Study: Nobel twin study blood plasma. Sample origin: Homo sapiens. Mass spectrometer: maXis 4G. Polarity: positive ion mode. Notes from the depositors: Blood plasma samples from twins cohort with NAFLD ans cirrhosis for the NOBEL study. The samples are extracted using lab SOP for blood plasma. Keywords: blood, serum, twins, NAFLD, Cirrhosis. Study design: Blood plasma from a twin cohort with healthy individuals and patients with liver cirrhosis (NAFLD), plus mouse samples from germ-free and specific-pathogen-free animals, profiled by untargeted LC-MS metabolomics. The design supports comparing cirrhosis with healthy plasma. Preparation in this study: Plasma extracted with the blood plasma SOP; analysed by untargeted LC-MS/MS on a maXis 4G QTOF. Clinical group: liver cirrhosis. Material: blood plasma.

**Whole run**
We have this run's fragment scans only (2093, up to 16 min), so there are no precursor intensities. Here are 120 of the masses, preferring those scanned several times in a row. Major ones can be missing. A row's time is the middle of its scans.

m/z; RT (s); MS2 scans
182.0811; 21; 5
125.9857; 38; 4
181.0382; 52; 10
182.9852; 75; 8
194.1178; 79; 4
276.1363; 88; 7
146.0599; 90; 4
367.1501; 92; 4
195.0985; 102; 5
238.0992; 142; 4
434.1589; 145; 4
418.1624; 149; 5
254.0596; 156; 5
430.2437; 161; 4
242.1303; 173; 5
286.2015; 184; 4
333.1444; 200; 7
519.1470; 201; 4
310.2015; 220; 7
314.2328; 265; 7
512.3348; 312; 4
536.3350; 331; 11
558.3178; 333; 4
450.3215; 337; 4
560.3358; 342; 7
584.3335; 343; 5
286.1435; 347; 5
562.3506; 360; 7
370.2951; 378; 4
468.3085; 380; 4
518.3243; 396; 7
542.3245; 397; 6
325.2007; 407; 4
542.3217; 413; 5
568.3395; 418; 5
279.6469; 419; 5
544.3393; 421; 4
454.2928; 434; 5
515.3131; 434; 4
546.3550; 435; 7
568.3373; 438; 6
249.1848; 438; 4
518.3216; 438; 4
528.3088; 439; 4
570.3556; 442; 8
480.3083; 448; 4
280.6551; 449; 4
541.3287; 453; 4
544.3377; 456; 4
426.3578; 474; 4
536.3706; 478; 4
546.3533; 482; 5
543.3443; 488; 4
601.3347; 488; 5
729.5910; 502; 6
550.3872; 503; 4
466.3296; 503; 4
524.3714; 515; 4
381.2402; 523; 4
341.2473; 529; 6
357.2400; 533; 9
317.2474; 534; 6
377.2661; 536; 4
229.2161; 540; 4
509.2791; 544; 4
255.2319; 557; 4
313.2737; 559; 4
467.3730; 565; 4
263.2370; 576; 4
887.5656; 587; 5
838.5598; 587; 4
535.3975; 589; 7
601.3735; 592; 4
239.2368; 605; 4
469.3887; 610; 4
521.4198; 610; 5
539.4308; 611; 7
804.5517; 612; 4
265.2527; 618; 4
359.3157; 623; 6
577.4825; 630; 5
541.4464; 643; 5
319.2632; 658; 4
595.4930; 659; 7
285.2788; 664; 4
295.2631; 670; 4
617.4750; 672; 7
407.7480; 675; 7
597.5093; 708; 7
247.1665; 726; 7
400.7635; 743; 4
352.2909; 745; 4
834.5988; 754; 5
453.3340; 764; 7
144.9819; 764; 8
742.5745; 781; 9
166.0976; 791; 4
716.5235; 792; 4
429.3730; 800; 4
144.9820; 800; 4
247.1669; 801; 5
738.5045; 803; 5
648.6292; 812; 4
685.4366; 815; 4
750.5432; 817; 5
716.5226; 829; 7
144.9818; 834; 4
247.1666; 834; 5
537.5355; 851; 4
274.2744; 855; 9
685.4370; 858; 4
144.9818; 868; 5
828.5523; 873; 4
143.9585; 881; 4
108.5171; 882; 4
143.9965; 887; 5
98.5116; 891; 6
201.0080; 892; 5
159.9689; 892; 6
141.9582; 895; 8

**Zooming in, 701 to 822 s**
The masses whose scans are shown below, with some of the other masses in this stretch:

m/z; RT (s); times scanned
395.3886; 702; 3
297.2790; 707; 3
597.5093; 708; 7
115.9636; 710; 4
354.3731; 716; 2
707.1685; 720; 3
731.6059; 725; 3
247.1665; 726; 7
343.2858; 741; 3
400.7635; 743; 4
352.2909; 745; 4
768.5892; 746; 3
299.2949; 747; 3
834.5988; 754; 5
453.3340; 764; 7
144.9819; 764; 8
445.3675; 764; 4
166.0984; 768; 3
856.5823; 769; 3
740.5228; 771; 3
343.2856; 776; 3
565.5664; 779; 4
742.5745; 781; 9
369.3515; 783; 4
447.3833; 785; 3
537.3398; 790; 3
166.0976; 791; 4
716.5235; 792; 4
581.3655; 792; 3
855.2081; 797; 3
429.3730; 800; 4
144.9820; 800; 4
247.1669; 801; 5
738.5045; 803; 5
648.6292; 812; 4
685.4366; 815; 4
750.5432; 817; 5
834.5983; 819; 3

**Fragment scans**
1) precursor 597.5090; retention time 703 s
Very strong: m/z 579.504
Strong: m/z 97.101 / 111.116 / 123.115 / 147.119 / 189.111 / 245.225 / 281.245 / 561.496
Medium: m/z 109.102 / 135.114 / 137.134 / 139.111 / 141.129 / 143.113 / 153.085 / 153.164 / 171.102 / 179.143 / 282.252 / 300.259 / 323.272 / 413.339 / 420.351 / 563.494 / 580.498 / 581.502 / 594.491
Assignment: Ion formula probably C36H69O6+.

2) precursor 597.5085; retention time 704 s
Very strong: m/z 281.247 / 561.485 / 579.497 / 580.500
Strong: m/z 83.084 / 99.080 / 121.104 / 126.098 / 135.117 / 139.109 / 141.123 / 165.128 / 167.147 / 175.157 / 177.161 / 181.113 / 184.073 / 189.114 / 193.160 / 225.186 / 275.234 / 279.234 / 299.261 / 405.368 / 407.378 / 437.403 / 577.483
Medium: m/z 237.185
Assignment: The ion is C36H69O6+.

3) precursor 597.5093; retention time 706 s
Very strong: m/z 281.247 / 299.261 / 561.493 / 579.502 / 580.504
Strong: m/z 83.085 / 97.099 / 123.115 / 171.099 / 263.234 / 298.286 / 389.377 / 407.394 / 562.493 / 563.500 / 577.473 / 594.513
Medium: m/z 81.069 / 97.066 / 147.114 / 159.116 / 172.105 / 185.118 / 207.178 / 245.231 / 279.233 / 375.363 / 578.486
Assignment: Ion formula probably C36H69O6+.

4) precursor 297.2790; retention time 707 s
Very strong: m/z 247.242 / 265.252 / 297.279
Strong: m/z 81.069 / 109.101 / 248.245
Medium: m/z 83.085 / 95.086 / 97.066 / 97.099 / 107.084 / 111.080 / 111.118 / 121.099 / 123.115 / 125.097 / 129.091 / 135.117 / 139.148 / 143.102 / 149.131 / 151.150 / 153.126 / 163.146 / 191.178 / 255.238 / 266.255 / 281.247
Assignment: The ion is C19H37O2+. A better scan would help confirm this. (p = 0.98)

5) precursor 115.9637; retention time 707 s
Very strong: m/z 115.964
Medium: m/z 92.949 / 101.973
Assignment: Reads as inorganic or metal-containing ion. A better scan would help confirm this. (p = 0.78)

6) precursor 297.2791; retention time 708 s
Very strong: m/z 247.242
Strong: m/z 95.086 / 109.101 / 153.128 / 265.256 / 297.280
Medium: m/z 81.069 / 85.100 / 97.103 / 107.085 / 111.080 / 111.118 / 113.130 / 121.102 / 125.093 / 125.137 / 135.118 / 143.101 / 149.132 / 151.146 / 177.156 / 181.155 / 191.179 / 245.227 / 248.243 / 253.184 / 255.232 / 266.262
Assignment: The ion is C19H37O2+. (p = 0.97) Likely class: Fatty Acyls.

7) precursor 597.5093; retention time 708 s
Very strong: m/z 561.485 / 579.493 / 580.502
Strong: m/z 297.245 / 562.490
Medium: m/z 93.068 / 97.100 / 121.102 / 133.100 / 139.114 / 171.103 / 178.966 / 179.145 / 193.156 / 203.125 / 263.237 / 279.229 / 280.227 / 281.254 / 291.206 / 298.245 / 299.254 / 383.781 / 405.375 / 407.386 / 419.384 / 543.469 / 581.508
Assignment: Ion formula probably C36H69O6+.

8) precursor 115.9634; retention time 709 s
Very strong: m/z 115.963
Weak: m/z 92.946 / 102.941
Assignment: Reads as inorganic or metal-containing ion. A better scan would help confirm this. (p = 0.75)

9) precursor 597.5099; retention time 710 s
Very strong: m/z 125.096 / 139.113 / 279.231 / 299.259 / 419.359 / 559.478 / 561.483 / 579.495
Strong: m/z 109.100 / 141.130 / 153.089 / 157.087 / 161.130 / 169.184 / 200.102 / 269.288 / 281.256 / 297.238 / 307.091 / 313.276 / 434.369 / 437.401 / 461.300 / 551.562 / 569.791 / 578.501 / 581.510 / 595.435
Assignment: The ion is C36H69O6+. A better scan would help confirm this. Some main peaks are unassigned, so the spectrum may be mixed.

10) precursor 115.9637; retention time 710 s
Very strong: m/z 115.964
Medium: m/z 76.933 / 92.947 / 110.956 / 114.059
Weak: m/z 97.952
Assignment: Reads as inorganic or metal-containing ion. (p = 0.65)

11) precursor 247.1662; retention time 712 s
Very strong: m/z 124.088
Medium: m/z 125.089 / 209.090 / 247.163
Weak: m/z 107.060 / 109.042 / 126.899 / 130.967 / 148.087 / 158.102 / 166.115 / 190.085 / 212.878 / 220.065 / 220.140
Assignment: Ion formula probably C12H19N6+. A better scan would help confirm this. (p = 0.86)

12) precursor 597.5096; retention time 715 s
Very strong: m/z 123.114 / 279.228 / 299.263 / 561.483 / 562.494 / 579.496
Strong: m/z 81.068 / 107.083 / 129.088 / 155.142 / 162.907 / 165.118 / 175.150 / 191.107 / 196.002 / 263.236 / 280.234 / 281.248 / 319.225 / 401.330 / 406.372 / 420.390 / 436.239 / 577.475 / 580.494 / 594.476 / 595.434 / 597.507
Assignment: Ion formula probably C36H69O6+. Some main peaks are unassigned, so the spectrum may be mixed.

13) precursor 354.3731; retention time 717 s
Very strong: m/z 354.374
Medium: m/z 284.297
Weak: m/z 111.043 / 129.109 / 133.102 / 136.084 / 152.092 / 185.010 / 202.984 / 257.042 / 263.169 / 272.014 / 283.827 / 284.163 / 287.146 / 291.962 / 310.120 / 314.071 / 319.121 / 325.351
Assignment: Ion formula probably C23H48NO+. A better scan would help confirm this.

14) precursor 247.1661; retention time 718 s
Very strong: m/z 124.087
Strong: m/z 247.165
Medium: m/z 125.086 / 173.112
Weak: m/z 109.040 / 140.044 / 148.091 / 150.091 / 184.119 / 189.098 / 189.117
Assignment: Ion formula probably C12H19N6+. A better scan would help confirm this. (p = 0.86)

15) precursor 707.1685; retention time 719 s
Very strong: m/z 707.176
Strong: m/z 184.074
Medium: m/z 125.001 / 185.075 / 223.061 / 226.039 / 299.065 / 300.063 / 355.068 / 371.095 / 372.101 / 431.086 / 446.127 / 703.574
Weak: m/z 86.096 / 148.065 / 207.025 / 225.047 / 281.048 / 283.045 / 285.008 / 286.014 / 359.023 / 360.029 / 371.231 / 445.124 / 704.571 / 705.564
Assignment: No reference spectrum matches. Formula: undetermined. Fragments with one fitting formula: 86.096 C5H12N+.

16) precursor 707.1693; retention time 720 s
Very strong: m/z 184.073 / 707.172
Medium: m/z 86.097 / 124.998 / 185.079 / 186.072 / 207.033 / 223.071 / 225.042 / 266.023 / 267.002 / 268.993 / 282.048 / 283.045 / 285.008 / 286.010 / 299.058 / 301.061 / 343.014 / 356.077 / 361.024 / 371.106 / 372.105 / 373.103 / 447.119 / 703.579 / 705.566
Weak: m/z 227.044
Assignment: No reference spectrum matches. Formula: undetermined. Fragments with one fitting formula: 86.097 C5H12N+.

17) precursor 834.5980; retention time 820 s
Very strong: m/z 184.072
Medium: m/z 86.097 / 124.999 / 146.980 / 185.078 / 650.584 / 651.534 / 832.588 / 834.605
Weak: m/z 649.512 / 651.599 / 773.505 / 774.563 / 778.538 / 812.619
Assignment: The ion is C48H85NO8P+. (p = 1.00) Likely class: Glycerophospholipids.

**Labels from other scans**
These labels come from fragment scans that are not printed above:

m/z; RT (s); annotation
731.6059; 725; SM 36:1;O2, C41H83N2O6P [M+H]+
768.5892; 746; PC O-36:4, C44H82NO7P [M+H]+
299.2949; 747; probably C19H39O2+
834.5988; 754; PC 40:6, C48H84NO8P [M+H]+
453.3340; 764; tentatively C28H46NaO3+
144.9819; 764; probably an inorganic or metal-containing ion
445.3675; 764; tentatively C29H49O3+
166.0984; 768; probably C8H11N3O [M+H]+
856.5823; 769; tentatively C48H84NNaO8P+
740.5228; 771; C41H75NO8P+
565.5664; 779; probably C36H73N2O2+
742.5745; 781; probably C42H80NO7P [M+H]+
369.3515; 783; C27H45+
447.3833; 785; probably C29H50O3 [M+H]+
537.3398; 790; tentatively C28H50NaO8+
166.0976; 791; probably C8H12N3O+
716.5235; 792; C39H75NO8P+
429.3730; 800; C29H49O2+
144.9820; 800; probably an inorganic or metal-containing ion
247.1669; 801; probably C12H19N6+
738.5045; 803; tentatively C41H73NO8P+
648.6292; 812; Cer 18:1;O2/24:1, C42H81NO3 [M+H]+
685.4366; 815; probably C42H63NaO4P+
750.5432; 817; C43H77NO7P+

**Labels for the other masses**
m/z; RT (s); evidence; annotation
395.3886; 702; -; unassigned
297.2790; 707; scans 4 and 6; probably C19H37O2+
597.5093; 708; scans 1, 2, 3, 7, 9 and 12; tentatively C36H69O6+
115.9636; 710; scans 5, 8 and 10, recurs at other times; probably an inorganic or metal-containing ion (perhaps background, or a peak's tail)
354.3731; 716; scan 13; tentatively C23H48NO+
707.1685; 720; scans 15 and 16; unassigned
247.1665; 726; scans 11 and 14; tentatively C12H19N6+
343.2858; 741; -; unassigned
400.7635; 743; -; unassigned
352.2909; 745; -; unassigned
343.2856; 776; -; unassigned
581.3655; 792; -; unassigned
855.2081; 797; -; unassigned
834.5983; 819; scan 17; C48H85NO8P+